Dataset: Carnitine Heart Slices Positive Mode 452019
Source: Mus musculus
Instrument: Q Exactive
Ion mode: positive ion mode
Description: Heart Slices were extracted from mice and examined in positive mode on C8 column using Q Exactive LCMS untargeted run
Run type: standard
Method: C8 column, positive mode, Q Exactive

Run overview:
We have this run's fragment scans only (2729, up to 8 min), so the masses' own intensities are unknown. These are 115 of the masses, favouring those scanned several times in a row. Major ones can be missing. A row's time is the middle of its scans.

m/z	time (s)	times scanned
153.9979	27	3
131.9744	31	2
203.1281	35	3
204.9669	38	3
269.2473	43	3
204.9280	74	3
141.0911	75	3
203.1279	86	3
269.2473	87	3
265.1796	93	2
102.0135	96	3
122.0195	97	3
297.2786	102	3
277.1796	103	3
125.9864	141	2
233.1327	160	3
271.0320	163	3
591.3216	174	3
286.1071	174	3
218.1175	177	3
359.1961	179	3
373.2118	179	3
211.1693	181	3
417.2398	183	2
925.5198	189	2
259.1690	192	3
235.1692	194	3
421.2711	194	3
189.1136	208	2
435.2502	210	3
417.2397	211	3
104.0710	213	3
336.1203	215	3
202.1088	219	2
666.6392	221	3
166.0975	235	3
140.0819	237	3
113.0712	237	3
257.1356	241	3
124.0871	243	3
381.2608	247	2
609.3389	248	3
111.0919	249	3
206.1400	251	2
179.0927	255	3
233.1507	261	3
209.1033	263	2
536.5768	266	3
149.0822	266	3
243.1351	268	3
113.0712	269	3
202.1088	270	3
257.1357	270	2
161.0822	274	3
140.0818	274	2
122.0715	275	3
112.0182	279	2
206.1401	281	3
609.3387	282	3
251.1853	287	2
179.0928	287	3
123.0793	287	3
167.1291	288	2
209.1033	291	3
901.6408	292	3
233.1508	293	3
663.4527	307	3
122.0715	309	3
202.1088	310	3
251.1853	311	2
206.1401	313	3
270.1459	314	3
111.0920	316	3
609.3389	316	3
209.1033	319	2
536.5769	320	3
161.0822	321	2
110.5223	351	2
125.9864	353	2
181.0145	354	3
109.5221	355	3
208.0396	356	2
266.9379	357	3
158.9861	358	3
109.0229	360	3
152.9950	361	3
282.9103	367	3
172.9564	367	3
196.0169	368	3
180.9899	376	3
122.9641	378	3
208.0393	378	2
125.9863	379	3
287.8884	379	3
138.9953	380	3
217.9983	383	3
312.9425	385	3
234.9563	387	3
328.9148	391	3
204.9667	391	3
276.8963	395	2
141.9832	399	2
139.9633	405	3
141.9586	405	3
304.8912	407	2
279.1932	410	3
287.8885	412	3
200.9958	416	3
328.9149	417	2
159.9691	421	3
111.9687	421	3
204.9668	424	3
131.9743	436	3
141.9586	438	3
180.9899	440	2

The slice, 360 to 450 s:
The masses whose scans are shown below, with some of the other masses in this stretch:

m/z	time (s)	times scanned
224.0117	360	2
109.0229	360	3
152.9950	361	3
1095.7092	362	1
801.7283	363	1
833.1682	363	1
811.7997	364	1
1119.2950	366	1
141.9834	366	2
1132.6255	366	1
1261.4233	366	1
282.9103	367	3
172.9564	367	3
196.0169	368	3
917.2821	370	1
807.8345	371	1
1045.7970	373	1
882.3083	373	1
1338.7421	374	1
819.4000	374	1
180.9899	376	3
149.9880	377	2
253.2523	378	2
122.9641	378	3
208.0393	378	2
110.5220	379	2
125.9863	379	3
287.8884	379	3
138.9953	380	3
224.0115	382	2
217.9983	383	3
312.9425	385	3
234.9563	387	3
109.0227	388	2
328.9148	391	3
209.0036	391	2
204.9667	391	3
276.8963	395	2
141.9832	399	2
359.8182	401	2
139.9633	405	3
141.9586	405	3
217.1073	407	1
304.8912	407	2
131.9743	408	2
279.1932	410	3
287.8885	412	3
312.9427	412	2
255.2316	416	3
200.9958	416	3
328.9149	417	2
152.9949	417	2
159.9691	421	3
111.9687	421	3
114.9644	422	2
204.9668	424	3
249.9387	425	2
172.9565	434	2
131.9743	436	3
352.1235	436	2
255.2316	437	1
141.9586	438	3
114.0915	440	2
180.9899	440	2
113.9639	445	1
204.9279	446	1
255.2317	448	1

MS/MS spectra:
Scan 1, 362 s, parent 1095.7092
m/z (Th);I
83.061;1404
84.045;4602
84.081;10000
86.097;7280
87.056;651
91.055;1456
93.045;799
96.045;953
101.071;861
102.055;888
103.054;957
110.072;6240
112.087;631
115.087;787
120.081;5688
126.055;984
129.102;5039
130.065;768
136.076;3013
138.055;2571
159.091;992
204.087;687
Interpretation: Fragments with one fitting formula: 159.091 C10H11N2+, 138.055 C7H8NO2+, 136.076 C8H10NO+, 130.065 C9H8N+, 129.102 C6H13N2O+, 126.055 C6H8NO2+, 120.081 C8H10N+, 115.087 C5H11N2O+, 112.087 C5H10N3+, 110.072 C5H8N3+, 103.054 C8H7+, 102.055 C4H8NO2+, 101.071 C4H9N2O+, 96.045 C5H6NO+, 93.045 C5H5N2+, 91.055 C7H7+, 87.056 C3H7N2O+, 86.097 C5H12N+, 84.081 C5H10N+, 84.045 C4H6NO+, 83.061 C4H7N2+.

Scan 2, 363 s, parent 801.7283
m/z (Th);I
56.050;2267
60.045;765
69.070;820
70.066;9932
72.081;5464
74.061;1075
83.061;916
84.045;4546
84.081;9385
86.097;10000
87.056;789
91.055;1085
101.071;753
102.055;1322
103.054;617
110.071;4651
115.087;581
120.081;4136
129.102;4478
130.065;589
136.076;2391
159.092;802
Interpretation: Fragments with one fitting formula: 159.092 C10H11N2+, 136.076 C8H10NO+, 130.065 C9H8N+, 129.102 C6H13N2O+, 120.081 C8H10N+, 115.087 C5H11N2O+, 110.071 C5H8N3+, 103.054 C8H7+, 102.055 C4H8NO2+, 101.071 C4H9N2O+, 91.055 C7H7+, 87.056 C3H7N2O+, 86.097 C5H12N+, 84.081 C5H10N+, 84.045 C4H6NO+, 83.061 C4H7N2+, 74.061 C3H8NO+, 72.081 C4H10N+, 69.070 C5H9+.

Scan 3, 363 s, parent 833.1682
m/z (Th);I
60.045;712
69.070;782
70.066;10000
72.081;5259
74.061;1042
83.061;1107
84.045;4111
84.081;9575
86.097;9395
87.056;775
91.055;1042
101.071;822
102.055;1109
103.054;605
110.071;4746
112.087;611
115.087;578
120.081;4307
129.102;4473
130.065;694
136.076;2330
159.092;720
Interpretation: Fragments with one fitting formula: 159.092 C10H11N2+, 136.076 C8H10NO+, 130.065 C9H8N+, 129.102 C6H13N2O+, 120.081 C8H10N+, 115.087 C5H11N2O+, 112.087 C5H10N3+, 110.071 C5H8N3+, 103.054 C8H7+, 102.055 C4H8NO2+, 101.071 C4H9N2O+, 91.055 C7H7+, 87.056 C3H7N2O+, 86.097 C5H12N+, 84.081 C5H10N+, 84.045 C4H6NO+, 83.061 C4H7N2+, 74.061 C3H8NO+, 72.081 C4H10N+, 69.070 C5H9+.

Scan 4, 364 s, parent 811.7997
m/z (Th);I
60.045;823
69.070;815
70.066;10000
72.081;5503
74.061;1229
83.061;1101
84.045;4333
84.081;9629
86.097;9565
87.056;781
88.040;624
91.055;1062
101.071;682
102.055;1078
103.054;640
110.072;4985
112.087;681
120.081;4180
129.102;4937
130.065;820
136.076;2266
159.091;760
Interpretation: Fragments with one fitting formula: 159.091 C10H11N2+, 136.076 C8H10NO+, 130.065 C9H8N+, 129.102 C6H13N2O+, 120.081 C8H10N+, 112.087 C5H10N3+, 110.072 C5H8N3+, 103.054 C8H7+, 102.055 C4H8NO2+, 101.071 C4H9N2O+, 91.055 C7H7+, 88.040 C3H6NO2+, 87.056 C3H7N2O+, 86.097 C5H12N+, 84.081 C5H10N+, 84.045 C4H6NO+, 83.061 C4H7N2+, 74.061 C3H8NO+.

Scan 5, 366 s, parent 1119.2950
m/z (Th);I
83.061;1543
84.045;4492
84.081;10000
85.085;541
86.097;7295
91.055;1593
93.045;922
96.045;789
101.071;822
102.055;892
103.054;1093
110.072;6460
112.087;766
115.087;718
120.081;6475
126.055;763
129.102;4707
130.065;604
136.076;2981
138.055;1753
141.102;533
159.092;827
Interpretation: Fragments with one fitting formula: 159.092 C10H11N2+, 141.102 C7H13N2O+, 138.055 C7H8NO2+, 136.076 C8H10NO+, 130.065 C9H8N+, 129.102 C6H13N2O+, 126.055 C6H8NO2+, 120.081 C8H10N+, 115.087 C5H11N2O+, 112.087 C5H10N3+, 110.072 C5H8N3+, 103.054 C8H7+, 102.055 C4H8NO2+, 101.071 C4H9N2O+, 96.045 C5H6NO+, 93.045 C5H5N2+, 91.055 C7H7+, 86.097 C5H12N+, 84.081 C5H10N+, 84.045 C4H6NO+, 83.061 C4H7N2+.

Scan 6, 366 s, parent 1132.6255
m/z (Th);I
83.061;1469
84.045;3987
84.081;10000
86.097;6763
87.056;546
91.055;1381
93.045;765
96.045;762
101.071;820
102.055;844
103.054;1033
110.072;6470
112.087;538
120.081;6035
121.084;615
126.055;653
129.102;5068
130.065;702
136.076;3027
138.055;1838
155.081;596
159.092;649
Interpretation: Fragments with one fitting formula: 159.092 C10H11N2+, 155.081 C7H11N2O2+, 138.055 C7H8NO2+, 136.076 C8H10NO+, 130.065 C9H8N+, 129.102 C6H13N2O+, 126.055 C6H8NO2+, 120.081 C8H10N+, 112.087 C5H10N3+, 110.072 C5H8N3+, 103.054 C8H7+, 102.055 C4H8NO2+, 101.071 C4H9N2O+, 96.045 C5H6NO+, 93.045 C5H5N2+, 91.055 C7H7+, 87.056 C3H7N2O+, 86.097 C5H12N+, 84.081 C5H10N+, 84.045 C4H6NO+, 83.061 C4H7N2+.

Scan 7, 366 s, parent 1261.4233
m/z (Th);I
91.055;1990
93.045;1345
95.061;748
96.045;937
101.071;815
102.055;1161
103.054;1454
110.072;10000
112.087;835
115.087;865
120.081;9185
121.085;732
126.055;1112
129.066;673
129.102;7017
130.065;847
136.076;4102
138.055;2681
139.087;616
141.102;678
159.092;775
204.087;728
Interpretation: Fragments with one fitting formula: 159.092 C10H11N2+, 141.102 C7H13N2O+, 139.087 C7H11N2O+, 138.055 C7H8NO2+, 136.076 C8H10NO+, 130.065 C9H8N+, 129.102 C6H13N2O+, 129.066 C5H9N2O2+, 126.055 C6H8NO2+, 120.081 C8H10N+, 115.087 C5H11N2O+, 112.087 C5H10N3+, 110.072 C5H8N3+, 103.054 C8H7+, 102.055 C4H8NO2+, 101.071 C4H9N2O+, 96.045 C5H6NO+, 95.061 C5H7N2+, 93.045 C5H5N2+, 91.055 C7H7+.

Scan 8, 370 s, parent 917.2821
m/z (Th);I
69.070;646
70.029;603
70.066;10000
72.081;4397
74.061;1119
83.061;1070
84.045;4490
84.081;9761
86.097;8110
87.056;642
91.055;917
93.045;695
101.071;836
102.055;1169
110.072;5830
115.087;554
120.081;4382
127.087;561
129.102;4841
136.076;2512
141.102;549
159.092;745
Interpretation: Fragments with one fitting formula: 159.092 C10H11N2+, 141.102 C7H13N2O+, 136.076 C8H10NO+, 129.102 C6H13N2O+, 127.087 C6H11N2O+, 120.081 C8H10N+, 115.087 C5H11N2O+, 110.072 C5H8N3+, 102.055 C4H8NO2+, 101.071 C4H9N2O+, 93.045 C5H5N2+, 91.055 C7H7+, 86.097 C5H12N+, 84.081 C5H10N+, 84.045 C4H6NO+, 83.061 C4H7N2+, 74.061 C3H8NO+, 72.081 C4H10N+, 70.029 C3H4NO+.

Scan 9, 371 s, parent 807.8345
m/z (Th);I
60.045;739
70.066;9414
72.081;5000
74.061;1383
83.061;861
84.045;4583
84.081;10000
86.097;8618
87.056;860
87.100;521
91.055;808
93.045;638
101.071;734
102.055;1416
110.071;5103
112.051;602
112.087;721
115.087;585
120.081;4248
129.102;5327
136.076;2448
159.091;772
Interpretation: Fragments with one fitting formula: 159.091 C10H11N2+, 136.076 C8H10NO+, 129.102 C6H13N2O+, 120.081 C8H10N+, 115.087 C5H11N2O+, 112.087 C5H10N3+, 112.051 C4H6N3O+, 110.071 C5H8N3+, 102.055 C4H8NO2+, 101.071 C4H9N2O+, 93.045 C5H5N2+, 91.055 C7H7+, 87.056 C3H7N2O+, 86.097 C5H12N+, 84.081 C5H10N+, 84.045 C4H6NO+, 83.061 C4H7N2+, 72.081 C4H10N+.

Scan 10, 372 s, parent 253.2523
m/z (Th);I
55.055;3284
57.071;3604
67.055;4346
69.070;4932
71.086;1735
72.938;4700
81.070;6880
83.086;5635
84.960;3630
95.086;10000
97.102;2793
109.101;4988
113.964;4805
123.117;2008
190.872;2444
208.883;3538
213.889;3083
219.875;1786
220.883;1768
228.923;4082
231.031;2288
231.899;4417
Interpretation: The ion is C17H33O+. (p = 0.96).
Fragment ions: 123.117: C9H15+; 109.101: C8H13+; 97.102: C7H13+; 95.086: C7H11+; 83.086: C6H11+; 81.070: C6H9+; 71.086: C5H11+; 69.070: C5H9+; 67.055: C5H7+; 57.071: C4H9+; 55.055: C4H7+
Possible structures for C17H32O [M+H]+ (probability): heptadeca-8,10-dien-7-ol, CCCCCCC=CC=CC(O)CCCCCC, p=0.16; 15-Methylhexadec-10-en-2-one, CC(=O)CCCCCCCC=CCCCC(C)C, p=0.05; not listed, p=0.79

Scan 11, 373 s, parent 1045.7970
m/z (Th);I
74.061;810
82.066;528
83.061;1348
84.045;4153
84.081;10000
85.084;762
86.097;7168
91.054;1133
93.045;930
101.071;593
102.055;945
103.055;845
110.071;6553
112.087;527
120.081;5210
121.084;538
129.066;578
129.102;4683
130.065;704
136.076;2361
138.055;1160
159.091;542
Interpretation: Fragments with one fitting formula: 159.091 C10H11N2+, 138.055 C7H8NO2+, 136.076 C8H10NO+, 130.065 C9H8N+, 129.102 C6H13N2O+, 129.066 C5H9N2O2+, 120.081 C8H10N+, 112.087 C5H10N3+, 110.071 C5H8N3+, 103.055 C8H7+, 102.055 C4H8NO2+, 101.071 C4H9N2O+, 93.045 C5H5N2+, 91.054 C7H7+, 86.097 C5H12N+, 84.081 C5H10N+, 84.045 C4H6NO+, 83.061 C4H7N2+, 82.066 C5H8N+, 74.061 C3H8NO+.

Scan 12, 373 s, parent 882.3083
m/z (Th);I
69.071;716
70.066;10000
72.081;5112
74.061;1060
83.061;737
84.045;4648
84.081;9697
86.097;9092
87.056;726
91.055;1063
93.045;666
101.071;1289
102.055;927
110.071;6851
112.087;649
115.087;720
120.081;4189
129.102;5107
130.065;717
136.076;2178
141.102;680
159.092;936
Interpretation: Fragments with one fitting formula: 159.092 C10H11N2+, 141.102 C7H13N2O+, 136.076 C8H10NO+, 130.065 C9H8N+, 129.102 C6H13N2O+, 120.081 C8H10N+, 115.087 C5H11N2O+, 112.087 C5H10N3+, 110.071 C5H8N3+, 102.055 C4H8NO2+, 101.071 C4H9N2O+, 93.045 C5H5N2+, 91.055 C7H7+, 87.056 C3H7N2O+, 86.097 C5H12N+, 84.081 C5H10N+, 84.045 C4H6NO+, 83.061 C4H7N2+, 74.061 C3H8NO+.

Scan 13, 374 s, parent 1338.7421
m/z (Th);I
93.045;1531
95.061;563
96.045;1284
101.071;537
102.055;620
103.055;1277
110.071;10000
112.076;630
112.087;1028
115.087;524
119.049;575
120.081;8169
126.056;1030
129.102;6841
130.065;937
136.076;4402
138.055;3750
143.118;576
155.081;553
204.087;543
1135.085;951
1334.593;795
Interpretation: Fragments with one fitting formula: 155.081 C7H11N2O2+, 143.118 C7H15N2O+, 138.055 C7H8NO2+, 136.076 C8H10NO+, 130.065 C9H8N+, 129.102 C6H13N2O+, 120.081 C8H10N+, 115.087 C5H11N2O+, 112.087 C5H10N3+, 112.076 C6H10NO+, 110.071 C5H8N3+, 103.055 C8H7+, 102.055 C4H8NO2+, 101.071 C4H9N2O+, 96.045 C5H6NO+, 95.061 C5H7N2+, 93.045 C5H5N2+.

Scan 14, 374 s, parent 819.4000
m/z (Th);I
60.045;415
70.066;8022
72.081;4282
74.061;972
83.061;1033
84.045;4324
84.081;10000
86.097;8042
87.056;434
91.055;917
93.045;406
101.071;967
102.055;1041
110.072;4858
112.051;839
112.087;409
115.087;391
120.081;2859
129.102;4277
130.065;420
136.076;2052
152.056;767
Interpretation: Fragments with one fitting formula: 136.076 C8H10NO+, 129.102 C6H13N2O+, 120.081 C8H10N+, 112.051 C4H6N3O+, 110.072 C5H8N3+, 102.055 C4H8NO2+, 101.071 C4H9N2O+, 91.055 C7H7+, 86.097 C5H12N+, 84.081 C5H10N+, 84.045 C4H6NO+, 83.061 C4H7N2+, 74.061 C3H8NO+.

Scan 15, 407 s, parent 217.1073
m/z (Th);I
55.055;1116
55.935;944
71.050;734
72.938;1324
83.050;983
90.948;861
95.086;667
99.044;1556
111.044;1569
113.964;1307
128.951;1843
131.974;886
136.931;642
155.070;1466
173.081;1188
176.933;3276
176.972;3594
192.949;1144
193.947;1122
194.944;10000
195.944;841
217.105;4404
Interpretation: Best ion formula, uncertain: C10H17O5+. This spectrum alone may not be enough to confirm it. Some main peaks are unassigned, so the spectrum may be mixed.

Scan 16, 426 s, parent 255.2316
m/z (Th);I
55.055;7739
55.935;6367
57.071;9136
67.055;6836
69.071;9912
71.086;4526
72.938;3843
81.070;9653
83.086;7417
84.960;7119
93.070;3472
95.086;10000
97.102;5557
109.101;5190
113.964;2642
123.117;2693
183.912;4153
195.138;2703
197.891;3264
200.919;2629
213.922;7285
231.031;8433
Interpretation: The ion is C16H31O2+. (p = 1.00).
Fragment ions: 123.117: C9H15+; 109.101: C8H13+; 97.102: C7H13+; 95.086: C7H11+; 93.070: C7H9+; 83.086: C6H11+; 81.070: C6H9+; 71.086: C5H11+; 69.071: C5H9+; 67.055: C5H7+; 57.071: C4H9+; 55.055: C4H7+

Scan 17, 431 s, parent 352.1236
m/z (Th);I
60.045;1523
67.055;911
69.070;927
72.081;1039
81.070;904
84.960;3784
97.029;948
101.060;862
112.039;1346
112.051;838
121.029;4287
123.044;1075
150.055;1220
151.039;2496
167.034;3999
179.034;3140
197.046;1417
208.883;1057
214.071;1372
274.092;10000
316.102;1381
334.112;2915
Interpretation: The ion is C13H22NO10+. (p = 1.00).
Fragment ions: 334.112: C13H20NO9+ loss of H2O; 316.102: C13H18NO8+ loss of 2 H2O; 274.092: C11H16NO7+ loss of C2H6O3; 214.071: C9H12NO5+; 179.034: C9H7O4+; 167.034: C8H7O4+; 151.039: C8H7O3+; 150.055: C8H8NO2+; 123.044: C7H7O2+; 121.029: C7H5O2+; 112.039: C5H6NO2+; 101.060: C5H9O2+; 97.029: C5H5O2+; 81.070: C6H9+; 72.081: C4H10N+; 69.070: C5H9+; 67.055: C5H7+; 60.045: C2H6NO+

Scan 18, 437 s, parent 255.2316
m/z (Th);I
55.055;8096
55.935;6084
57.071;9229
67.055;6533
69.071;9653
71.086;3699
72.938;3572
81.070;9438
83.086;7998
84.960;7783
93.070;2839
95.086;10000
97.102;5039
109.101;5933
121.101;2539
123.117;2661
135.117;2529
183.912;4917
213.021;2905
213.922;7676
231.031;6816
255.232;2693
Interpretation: The ion is C16H31O2+. (p = 1.00).
Fragment ions: 255.232: C16H31O2+ precursor; 135.117: C10H15+; 123.117: C9H15+; 121.101: C9H13+; 109.101: C8H13+; 97.102: C7H13+; 95.086: C7H11+; 93.070: C7H9+; 83.086: C6H11+; 81.070: C6H9+; 71.086: C5H11+; 69.071: C5H9+; 67.055: C5H7+; 57.071: C4H9+; 55.055: C4H7+

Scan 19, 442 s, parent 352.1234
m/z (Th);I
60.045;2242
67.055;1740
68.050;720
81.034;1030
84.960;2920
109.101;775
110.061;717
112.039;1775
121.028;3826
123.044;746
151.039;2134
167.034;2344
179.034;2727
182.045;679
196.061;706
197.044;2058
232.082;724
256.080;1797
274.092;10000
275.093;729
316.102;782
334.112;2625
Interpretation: Level 3: related to the [M+H]+ ion of Aceneuramic acid, CC(=O)NC(C(O)CC(=O)C(=O)O)C(O)C(O)C(O)CO, with +C2H2O (+42.0106 Da). Formula C13H21NO10, [M+H]+. The formula is firmer than the structure.
Fragment ions: 334.112: C13H20NO9+ loss of H2O; 316.102: C13H18NO8+ loss of 2 H2O; 274.092: C11H16NO7+ loss of C2H6O3; 232.082: C9H14NO6+; 179.034: C9H7O4+; 167.034: C8H7O4+; 151.039: C8H7O3+; 123.044: C7H7O2+; 121.028: C7H5O2+; 112.039: C5H6NO2+; 110.061: C6H8NO+; 81.034: C5H5O+; 68.050: C4H6N+; 67.055: C5H7+; 60.045: C2H6NO+

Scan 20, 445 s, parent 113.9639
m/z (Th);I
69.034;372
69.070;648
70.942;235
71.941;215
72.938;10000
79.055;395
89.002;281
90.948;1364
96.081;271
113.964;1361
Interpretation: Likely iron adduct ion: FeC2H4NO+. (p = 0.97)

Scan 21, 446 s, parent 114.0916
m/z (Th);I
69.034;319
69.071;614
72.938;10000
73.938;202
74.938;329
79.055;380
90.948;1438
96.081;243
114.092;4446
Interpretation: Best ion formula, uncertain: C6H12NO+. Some main peaks are unassigned, so the spectrum may be mixed.

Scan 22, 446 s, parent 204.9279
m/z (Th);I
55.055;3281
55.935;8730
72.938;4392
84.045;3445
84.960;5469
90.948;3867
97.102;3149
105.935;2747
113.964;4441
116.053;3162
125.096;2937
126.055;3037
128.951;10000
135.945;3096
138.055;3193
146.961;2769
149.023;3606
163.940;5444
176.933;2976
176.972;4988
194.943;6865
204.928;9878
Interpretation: Mass differences fit CO to 176.933.

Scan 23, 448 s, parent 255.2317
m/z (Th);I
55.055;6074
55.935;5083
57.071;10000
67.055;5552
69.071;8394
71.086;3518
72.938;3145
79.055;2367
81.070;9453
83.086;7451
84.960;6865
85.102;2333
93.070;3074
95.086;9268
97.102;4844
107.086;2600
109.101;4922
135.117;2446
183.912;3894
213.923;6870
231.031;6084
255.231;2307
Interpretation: The ion is C16H31O2+. (p = 1.00).
Fragment ions: 255.231: C16H31O2+ precursor; 135.117: C10H15+; 109.101: C8H13+; 107.086: C8H11+; 97.102: C7H13+; 95.086: C7H11+; 93.070: C7H9+; 85.102: C6H13+; 83.086: C6H11+; 81.070: C6H9+; 79.055: C6H7+; 71.086: C5H11+; 69.071: C5H9+; 67.055: C5H7+; 57.071: C4H9+; 55.055: C4H7+

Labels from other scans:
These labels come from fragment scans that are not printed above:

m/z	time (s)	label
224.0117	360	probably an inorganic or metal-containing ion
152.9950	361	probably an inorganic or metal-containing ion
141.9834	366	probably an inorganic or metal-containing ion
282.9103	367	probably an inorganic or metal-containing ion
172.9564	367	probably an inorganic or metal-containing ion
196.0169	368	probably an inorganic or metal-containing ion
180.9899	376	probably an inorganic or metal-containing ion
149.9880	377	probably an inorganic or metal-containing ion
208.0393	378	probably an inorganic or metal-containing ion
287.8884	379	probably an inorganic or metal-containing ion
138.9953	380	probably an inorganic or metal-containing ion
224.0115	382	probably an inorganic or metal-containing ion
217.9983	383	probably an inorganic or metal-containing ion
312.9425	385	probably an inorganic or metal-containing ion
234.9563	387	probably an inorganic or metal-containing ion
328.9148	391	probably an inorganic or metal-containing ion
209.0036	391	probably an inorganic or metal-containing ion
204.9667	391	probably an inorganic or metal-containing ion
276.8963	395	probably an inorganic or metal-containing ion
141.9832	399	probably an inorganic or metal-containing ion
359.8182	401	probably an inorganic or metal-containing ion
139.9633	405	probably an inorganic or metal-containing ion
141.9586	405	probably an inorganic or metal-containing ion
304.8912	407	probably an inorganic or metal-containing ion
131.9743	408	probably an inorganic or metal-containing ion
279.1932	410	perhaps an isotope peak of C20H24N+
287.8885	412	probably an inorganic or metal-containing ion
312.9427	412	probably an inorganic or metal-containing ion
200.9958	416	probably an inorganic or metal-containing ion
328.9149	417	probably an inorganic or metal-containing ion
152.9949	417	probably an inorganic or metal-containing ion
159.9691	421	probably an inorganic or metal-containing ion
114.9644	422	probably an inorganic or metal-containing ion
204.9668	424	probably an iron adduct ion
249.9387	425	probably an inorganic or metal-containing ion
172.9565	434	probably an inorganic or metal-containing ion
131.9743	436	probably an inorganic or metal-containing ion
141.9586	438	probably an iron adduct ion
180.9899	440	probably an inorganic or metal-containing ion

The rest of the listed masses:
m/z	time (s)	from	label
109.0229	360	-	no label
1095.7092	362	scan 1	no label
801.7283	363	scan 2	no label
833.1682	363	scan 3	no label
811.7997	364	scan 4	no label
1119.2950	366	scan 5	no label
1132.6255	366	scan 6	no label
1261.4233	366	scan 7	no label
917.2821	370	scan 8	no label
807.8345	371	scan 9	no label
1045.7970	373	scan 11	no label
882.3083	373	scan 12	no label
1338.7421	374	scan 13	no label
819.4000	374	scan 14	no label
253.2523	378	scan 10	C17H33O+
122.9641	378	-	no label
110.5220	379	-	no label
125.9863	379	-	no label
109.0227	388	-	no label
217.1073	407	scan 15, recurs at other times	tentatively C10H17O5+ (the spectrum may be mixed) (perhaps background, or a peak's tail)
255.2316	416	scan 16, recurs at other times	C16H31O2+ (perhaps background, or a peak's tail)
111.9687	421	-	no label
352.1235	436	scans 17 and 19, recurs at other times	probably C13H21NO10 [M+H]+ (perhaps background, or a peak's tail)
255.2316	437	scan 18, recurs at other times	C16H31O2+ (perhaps background, or a peak's tail)
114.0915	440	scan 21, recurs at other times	tentatively C6H12NO+ (the spectrum may be mixed) (perhaps background, or a peak's tail)
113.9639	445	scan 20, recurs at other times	probably an iron adduct ion (perhaps background, or a peak's tail)
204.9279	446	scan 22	no label
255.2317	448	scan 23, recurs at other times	C16H31O2+ (perhaps background, or a peak's tail)